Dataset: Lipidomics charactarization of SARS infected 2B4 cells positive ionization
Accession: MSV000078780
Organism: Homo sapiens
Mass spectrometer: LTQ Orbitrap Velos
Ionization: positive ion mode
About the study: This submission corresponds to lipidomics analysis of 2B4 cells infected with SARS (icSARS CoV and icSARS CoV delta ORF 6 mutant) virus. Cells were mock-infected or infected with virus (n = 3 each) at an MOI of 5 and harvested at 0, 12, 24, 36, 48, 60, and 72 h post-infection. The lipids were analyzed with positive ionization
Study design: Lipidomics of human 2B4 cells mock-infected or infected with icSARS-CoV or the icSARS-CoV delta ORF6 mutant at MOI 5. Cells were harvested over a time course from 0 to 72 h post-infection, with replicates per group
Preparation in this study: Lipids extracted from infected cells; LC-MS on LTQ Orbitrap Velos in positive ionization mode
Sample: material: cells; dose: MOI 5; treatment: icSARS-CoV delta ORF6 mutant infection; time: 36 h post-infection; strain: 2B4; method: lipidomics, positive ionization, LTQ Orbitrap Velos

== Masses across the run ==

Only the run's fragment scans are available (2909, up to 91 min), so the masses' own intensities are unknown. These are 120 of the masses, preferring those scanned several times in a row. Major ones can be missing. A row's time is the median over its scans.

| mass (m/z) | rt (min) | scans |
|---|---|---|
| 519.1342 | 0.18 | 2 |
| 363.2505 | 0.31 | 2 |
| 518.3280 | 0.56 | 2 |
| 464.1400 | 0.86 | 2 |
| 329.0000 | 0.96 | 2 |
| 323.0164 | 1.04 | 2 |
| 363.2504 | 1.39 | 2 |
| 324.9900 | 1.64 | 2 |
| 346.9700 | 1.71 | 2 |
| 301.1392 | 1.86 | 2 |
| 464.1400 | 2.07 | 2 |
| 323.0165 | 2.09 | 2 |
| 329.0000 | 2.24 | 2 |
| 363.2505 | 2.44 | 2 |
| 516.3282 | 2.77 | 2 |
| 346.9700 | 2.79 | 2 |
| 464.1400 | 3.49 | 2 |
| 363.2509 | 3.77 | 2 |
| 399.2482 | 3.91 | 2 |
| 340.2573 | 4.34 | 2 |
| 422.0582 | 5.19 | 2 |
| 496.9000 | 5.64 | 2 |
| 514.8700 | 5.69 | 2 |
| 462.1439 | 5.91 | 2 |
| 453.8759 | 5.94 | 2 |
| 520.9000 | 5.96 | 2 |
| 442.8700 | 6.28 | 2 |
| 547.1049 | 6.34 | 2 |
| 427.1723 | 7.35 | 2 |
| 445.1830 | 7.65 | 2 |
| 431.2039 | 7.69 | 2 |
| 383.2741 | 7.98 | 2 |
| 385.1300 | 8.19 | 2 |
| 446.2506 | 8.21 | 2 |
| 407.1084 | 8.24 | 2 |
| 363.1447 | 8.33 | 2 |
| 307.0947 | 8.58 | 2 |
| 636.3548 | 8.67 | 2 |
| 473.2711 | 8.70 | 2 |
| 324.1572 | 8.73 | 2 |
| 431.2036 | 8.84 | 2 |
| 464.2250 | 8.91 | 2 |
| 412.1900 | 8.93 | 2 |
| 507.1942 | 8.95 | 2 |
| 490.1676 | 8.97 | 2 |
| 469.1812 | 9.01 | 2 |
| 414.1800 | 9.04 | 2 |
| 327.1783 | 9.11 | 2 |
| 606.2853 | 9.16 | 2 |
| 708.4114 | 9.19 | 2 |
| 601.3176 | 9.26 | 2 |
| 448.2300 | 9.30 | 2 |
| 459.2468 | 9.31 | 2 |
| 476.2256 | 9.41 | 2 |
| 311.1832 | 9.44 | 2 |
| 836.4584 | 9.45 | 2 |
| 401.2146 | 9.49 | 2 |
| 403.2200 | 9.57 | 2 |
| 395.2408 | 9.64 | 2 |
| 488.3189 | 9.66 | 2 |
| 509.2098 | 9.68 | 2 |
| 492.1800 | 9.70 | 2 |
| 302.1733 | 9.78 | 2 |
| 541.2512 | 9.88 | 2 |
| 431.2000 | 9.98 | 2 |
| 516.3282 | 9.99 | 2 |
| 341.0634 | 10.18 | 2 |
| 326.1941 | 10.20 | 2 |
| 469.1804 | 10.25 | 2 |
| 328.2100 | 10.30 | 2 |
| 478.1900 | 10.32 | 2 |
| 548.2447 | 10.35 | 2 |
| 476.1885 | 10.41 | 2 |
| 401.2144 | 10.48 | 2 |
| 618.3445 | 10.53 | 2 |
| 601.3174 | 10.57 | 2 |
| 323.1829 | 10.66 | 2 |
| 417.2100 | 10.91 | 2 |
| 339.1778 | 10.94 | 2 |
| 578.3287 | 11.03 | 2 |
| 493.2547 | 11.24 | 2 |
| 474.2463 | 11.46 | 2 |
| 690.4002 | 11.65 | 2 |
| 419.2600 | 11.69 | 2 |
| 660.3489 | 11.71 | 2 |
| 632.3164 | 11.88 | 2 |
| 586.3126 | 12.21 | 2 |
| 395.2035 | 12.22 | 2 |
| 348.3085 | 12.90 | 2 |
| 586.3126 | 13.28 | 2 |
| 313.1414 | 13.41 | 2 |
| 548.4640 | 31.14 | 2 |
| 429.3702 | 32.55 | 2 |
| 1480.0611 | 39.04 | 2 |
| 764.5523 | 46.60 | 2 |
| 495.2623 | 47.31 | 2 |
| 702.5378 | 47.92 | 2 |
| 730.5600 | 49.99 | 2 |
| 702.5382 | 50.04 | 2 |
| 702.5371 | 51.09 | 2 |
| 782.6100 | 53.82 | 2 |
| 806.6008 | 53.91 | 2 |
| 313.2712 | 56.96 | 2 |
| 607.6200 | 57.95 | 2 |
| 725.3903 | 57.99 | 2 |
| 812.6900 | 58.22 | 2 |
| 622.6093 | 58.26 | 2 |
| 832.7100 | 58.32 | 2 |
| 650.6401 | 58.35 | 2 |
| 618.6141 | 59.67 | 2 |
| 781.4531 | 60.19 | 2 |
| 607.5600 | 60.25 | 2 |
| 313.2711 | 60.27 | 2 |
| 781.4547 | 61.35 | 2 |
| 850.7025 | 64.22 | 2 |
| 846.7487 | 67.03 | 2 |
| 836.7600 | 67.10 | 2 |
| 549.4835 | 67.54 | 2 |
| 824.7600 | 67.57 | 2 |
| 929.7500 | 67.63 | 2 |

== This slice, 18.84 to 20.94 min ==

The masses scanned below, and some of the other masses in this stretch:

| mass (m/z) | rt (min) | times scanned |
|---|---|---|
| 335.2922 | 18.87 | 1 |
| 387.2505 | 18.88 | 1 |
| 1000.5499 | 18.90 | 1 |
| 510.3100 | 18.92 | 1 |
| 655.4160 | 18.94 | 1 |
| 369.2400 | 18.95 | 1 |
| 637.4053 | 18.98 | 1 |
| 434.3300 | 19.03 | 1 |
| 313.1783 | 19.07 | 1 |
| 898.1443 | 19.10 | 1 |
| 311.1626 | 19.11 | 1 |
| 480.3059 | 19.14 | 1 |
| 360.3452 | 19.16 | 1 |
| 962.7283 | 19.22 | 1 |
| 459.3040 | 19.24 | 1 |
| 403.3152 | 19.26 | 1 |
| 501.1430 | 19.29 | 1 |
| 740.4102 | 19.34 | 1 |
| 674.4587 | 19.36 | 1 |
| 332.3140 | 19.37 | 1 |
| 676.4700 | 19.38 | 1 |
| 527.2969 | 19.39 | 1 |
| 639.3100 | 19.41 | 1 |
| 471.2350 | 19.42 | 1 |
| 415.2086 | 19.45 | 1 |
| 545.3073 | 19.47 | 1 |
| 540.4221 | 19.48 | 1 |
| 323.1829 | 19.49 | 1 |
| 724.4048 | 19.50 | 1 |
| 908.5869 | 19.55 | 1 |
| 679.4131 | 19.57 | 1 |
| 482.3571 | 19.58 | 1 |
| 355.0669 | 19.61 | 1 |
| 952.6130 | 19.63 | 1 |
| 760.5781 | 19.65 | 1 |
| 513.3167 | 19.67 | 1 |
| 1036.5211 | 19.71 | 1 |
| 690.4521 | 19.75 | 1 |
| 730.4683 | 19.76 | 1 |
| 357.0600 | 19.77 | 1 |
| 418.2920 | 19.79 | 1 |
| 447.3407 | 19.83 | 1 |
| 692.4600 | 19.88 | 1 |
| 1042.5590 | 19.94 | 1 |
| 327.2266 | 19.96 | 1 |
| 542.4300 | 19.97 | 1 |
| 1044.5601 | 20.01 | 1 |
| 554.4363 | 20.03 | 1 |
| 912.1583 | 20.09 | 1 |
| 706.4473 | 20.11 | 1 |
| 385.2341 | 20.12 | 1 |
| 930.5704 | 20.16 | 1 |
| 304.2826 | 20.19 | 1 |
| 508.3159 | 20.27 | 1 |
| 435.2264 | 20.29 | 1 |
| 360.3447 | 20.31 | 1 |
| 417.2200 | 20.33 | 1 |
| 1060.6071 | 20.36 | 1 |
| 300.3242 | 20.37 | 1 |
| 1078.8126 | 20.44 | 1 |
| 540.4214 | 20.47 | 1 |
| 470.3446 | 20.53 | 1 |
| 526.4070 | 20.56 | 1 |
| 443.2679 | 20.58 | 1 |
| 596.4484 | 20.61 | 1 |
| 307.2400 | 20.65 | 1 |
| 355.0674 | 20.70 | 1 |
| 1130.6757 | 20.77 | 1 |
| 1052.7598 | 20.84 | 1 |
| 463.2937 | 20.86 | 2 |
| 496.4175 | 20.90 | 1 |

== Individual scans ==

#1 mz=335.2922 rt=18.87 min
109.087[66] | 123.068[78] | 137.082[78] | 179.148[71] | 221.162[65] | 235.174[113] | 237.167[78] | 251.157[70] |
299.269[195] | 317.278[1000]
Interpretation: Tentative composition C22H39O2+. A better scan would help confirm this.

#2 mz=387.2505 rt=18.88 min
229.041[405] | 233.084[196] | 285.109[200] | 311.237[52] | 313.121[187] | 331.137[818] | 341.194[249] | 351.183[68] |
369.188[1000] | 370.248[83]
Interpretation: Tentative composition C24H35O4+. A better scan would help confirm this. Much of the strong signal is not assigned to this ion.

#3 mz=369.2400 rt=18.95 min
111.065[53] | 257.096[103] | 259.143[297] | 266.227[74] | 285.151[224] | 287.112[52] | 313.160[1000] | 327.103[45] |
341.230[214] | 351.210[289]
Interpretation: Tentative composition C24H33O3+. A better scan would help confirm this. Much of the strong signal is not assigned to this ion.

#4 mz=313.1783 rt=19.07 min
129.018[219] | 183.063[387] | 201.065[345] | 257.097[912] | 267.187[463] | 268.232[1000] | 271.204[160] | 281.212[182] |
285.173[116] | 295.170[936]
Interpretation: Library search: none. No confident formula. Neutral losses: H2O to 295.170.

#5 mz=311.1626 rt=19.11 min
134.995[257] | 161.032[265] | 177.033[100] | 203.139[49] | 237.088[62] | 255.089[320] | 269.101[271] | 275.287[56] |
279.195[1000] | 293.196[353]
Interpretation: Composition C20H23O3+; not identified further. A better scan would help confirm this. Much of the strong signal is not assigned to this ion.

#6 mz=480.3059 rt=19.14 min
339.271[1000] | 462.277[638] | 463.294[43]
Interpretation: Tentative composition C23H47NO7P+. A better scan would help confirm this.

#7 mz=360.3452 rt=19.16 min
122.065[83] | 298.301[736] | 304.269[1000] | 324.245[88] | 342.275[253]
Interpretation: Tentative composition C21H46NO3+. A better scan would help confirm this.

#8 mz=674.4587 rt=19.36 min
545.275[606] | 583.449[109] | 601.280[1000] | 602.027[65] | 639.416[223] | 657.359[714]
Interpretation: Tentative composition C39H64NO8+. A better scan would help confirm this. Much of the strong signal is not assigned to this ion.

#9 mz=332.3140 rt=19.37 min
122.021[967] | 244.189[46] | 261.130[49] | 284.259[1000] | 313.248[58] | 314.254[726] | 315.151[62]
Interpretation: Tentative composition C19H42NO3+. A better scan would help confirm this.

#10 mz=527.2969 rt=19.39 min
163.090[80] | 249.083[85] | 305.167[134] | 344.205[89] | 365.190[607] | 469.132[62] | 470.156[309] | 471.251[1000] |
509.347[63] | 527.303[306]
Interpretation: Tentative composition C31H43O7+. A better scan would help confirm this.

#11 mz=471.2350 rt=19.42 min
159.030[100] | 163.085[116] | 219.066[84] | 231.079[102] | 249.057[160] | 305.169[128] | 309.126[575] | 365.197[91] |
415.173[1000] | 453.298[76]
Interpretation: Likely formula C27H34O7 ([M+H]+, ion C27H35O7+). A better scan would help confirm this.
Possible structures for C27H34O7 [M+H]+ (probability): 16% CC(C)(C)c1cc(CCC(=O)OCC2(COC(=O)CCc3ccc(O)cc3)COC2)ccc1O (in silico); 84% something else
Assigned peaks: m/z 219.066 C12H11O4+; m/z 231.079 C17H11O+; m/z 365.197 C20H29O6+; m/z 415.173 C23H27O7+ loss of C4H8

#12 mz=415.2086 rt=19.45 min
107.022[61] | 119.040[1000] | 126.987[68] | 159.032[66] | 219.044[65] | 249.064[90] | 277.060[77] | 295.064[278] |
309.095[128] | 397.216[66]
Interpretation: Composition C24H31O6+; not identified further. A better scan would help confirm this. Much of the strong signal is not assigned to this ion.

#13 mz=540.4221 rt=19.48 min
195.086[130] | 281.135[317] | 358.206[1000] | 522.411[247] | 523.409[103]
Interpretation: Tentative composition C31H58NO6+. A better scan would help confirm this.

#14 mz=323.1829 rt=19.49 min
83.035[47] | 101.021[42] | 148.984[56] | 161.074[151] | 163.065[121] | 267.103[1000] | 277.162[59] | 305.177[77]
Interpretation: Tentative composition C18H27O5+. A better scan would help confirm this. Much of the strong signal is not assigned to this ion.

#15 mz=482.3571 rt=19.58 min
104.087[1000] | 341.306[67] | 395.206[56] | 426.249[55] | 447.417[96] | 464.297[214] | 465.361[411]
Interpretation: Composition C24H53NO6P+; not identified further. A better scan would help confirm this. Much of the strong signal is not assigned to this ion.

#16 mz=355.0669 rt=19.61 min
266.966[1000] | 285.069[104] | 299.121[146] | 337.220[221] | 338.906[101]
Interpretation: Likely inorganic or metal-containing ion. A better scan would help confirm this.

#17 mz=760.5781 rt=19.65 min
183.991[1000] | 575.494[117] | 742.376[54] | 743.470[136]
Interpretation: Tentative composition C42H83NO8P+.
Assigned peaks: m/z 575.494 C37H67O4+

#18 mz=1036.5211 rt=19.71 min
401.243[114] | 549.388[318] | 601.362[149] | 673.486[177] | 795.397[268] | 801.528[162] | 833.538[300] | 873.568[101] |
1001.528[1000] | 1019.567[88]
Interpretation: Tentative composition C49H82NO22+. A better scan would help confirm this.

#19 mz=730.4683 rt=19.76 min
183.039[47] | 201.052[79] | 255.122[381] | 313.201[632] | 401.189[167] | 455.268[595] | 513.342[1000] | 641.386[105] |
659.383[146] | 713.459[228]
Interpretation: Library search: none. Ranked ion formulas (unconfirmed): C38H68NO12+, score 0.19.

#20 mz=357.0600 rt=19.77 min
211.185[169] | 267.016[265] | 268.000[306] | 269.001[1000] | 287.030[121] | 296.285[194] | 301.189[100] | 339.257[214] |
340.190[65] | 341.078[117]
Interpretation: Likely inorganic or metal-containing ion. A better scan would help confirm this.

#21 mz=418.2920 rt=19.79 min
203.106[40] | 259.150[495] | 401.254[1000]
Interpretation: Tentative composition C25H40NO4+. A better scan would help confirm this.

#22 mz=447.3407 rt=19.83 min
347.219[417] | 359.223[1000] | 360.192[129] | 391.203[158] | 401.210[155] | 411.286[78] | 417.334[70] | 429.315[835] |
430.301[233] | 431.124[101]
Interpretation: Tentative composition C26H48NaO4+. A better scan would help confirm this. Much of the strong signal is not assigned to this ion.

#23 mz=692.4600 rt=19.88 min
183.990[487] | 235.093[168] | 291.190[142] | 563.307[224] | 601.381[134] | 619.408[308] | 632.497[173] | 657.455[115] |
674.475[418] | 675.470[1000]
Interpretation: Tentative composition C41H62N3O6+. A better scan would help confirm this. Much of the strong signal is not assigned to this ion.

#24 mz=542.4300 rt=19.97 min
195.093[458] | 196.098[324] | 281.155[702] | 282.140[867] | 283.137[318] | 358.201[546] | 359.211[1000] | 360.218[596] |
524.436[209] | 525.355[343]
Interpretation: Tentative composition C31H58NO6+. The selected precursor is its M+2 isotope peak.

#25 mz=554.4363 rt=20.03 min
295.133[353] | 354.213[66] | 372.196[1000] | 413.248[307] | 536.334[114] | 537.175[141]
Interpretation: Tentative composition C32H60NO6+. A better scan would help confirm this. Much of the strong signal is not assigned to this ion.

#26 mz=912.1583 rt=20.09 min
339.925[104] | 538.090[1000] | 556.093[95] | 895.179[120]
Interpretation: Tentatively 3-Hydroxy-3-methylglutaryl-CoA, CC(O)(CC(=O)O)CC(=O)SCCNC(=O)CCNC(=O)C(O)C(C)(C)COP(=O)(O)OP(=O)(O)OCC1OC(n2cnc3c(N)ncnc32)C(O)C1OP(=O)(O)O (C27H44N7O20P3S, [M+H]+). A better scan would help confirm this.
Possible structures for C27H44N7O20P3S [M+H]+ (probability): 53% 3-Hydroxy-3-methylglutaryl-CoA, CC(O)(CC(=O)O)CC(=O)SCCNC(=O)CCNC(=O)C(O)C(C)(C)COP(=O)(O)OP(=O)(O)OCC1OC(n2cnc3c(N)ncnc32)C(O)C1OP(=O)(O)O; 5% 3-Hydroxyadipyl-CoA, CC(C)(COP(=O)(O)OP(=O)(O)OCC1OC(n2cnc3c(N)ncnc32)C(O)C1OP(=O)(O)O)C(O)C(=O)NCCC(=O)NCCSC(=O)CC(O)CCC(=O)O; 42% something else

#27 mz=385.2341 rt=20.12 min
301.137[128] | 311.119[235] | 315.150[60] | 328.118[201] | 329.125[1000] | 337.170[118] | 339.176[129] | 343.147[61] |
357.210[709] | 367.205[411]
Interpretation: Tentative composition C24H33O4+. A better scan would help confirm this. Much of the strong signal is not assigned to this ion.

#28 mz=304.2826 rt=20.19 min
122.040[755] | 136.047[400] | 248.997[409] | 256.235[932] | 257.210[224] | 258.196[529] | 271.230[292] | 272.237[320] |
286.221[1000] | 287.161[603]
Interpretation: Tentative composition C17H38NO3+. A better scan would help confirm this. Much of the strong signal is not assigned to this ion.

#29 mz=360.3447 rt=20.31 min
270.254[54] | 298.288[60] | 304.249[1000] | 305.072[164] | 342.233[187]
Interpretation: Tentative composition C21H46NO3+. A better scan would help confirm this. Much of the strong signal is not assigned to this ion.

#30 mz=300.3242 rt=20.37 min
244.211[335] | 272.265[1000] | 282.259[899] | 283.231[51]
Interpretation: Composition C19H42NO+; not identified further. A better scan would help confirm this. Much of the strong signal is not assigned to this ion.

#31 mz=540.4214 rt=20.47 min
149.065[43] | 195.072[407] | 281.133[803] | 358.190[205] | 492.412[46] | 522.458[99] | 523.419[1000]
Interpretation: Tentative composition C31H58NO6+. A better scan would help confirm this.

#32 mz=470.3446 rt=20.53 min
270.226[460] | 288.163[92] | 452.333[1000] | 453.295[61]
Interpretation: Tentative composition C26H48NO6+. A better scan would help confirm this.
Assigned peaks: m/z 452.333 C26H46NO5+ loss of H2O

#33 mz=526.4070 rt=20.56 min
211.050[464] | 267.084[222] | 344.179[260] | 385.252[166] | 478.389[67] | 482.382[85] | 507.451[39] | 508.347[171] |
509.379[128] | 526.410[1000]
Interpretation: Tentative composition C30H56NO6+. A better scan would help confirm this.

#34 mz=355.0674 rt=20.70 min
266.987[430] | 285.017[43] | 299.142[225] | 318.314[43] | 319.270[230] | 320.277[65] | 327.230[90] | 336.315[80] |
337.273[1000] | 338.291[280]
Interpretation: Likely siloxane background ion. A better scan would help confirm this.

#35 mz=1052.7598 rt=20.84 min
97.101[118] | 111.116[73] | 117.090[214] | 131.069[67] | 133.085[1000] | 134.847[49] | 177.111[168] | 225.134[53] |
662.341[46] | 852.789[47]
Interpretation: Likely formula C52H106O19 ([M+NH4]+, ion C52H110NO19+).
Possible structures for C52H106O19 [M+NH4]+ (probability): 45% CCCCCCCCCCCCCCCCOCCOCCOCCOCCOCCOCCOCCOCCOCCOCCOCCOCCOCCOCCOCCOCCOCCOCCO; 55% something else
Assigned peaks: m/z 97.101 C7H13+; m/z 111.116 C8H15+; m/z 117.090 C6H13O2+; m/z 131.069 C6H11O3+; m/z 133.085 C6H13O3+; m/z 177.111 C8H17O4+; m/z 225.134 C9H21O6+

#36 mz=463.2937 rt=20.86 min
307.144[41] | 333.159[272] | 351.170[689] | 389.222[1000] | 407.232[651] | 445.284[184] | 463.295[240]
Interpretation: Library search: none. Ranked ion formulas (unconfirmed): C29H39N2O3+, score 0.65; C27H44O4P+, score 0.16; C26H43N2O3S+, score 0.13. If right, neutral C29H38N2O3, [M+H]+. Under C29H39N2O3+: fragment formulas: 445.284 C29H37N2O2+, 407.232 C25H31N2O3+, 389.222 C25H29N2O2+, 351.170 C21H23N2O3+, 333.159 C21H21N2O2+, 307.144 C19H19N2O2+. Neutral losses: H2O to 445.284, C4H8 to 407.232.

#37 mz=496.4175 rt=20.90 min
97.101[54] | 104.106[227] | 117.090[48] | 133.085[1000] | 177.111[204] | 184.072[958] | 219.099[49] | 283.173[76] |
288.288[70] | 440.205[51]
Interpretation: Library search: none. No confident formula. Low-mass fragments fit 104.106 C5H14NO+, 97.101 C7H13+.

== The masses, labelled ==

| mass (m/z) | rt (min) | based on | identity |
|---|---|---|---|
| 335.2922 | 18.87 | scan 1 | tentatively C22H39O2+ |
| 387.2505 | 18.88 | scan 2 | tentatively C24H35O4+ (the spectrum may be mixed) |
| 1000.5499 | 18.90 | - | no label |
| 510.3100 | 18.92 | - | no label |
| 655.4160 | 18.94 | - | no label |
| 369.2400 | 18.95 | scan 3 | tentatively C24H33O3+ (the spectrum may be mixed) |
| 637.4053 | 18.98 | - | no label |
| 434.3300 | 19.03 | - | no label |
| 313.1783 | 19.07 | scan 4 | no label |
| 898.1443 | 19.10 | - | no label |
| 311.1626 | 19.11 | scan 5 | probably C20H23O3+ (the spectrum may be mixed) |
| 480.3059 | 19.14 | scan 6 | tentatively C23H47NO7P+ |
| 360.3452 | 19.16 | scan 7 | tentatively C21H46NO3+ |
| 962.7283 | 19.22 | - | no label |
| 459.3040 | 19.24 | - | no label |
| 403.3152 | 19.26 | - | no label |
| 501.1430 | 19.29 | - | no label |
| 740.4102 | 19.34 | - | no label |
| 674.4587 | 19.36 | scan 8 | tentatively C39H64NO8+ (the spectrum may be mixed) |
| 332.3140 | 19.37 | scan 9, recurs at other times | tentatively C19H42NO3+ (perhaps background, or a peak's tail) |
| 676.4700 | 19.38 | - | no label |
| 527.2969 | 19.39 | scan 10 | tentatively C31H43O7+ |
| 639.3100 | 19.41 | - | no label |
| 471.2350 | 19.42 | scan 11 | probably C27H34O7 [M+H]+ |
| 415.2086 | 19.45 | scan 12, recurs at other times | probably C24H31O6+ (the spectrum may be mixed) (perhaps background, or a peak's tail) |
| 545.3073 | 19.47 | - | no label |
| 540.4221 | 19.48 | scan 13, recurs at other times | tentatively C31H58NO6+ (perhaps background, or a peak's tail) |
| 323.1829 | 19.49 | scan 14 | tentatively C18H27O5+ (the spectrum may be mixed) |
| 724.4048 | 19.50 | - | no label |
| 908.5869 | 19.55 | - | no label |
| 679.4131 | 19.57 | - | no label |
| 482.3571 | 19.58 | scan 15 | probably C24H53NO6P+ (the spectrum may be mixed) |
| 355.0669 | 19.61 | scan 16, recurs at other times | probably an inorganic or metal-containing ion (perhaps background, or a peak's tail) |
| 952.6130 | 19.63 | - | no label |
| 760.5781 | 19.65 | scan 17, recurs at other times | tentatively C42H83NO8P+ (perhaps background, or a peak's tail) |
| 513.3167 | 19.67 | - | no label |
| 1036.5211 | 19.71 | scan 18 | tentatively C49H82NO22+ |
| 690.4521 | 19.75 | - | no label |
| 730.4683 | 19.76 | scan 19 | no label |
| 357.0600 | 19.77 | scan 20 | probably an inorganic or metal-containing ion |
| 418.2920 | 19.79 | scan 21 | tentatively C25H40NO4+ |
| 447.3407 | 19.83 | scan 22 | tentatively C26H48NaO4+ (the spectrum may be mixed) |
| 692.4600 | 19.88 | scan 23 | tentatively C41H62N3O6+ (the spectrum may be mixed) |
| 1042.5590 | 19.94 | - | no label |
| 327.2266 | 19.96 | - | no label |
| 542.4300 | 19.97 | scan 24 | perhaps an isotope peak of C31H58NO6+ |
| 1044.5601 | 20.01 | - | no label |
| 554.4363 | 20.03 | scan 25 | tentatively C32H60NO6+ (the spectrum may be mixed) |
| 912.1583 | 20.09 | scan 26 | tentatively 3-Hydroxy-3-methylglutaryl-CoA, C27H44N7O20P3S [M+H]+ |
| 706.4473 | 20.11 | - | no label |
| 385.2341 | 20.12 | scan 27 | tentatively C24H33O4+ (the spectrum may be mixed) |
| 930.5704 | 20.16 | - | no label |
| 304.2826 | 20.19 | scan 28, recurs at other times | tentatively C17H38NO3+ (the spectrum may be mixed) (perhaps background, or a peak's tail) |
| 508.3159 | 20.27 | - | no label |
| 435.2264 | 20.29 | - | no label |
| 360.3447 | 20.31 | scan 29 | tentatively C21H46NO3+ (the spectrum may be mixed) |
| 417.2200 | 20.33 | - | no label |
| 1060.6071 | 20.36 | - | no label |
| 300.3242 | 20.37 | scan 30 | probably C19H42NO+ (the spectrum may be mixed) |
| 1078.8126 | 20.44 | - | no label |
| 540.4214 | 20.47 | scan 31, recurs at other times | tentatively C31H58NO6+ (perhaps background, or a peak's tail) |
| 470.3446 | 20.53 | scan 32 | tentatively C26H48NO6+ |
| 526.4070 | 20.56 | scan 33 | tentatively C30H56NO6+ |
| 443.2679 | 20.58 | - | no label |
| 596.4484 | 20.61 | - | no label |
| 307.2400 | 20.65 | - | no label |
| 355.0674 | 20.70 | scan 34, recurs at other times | probably a siloxane background ion (perhaps background, or a peak's tail) |
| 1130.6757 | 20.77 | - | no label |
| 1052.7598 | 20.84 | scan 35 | probably C52H106O19 [M+NH4]+ |
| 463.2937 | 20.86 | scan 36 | no label |
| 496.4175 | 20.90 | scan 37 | no label |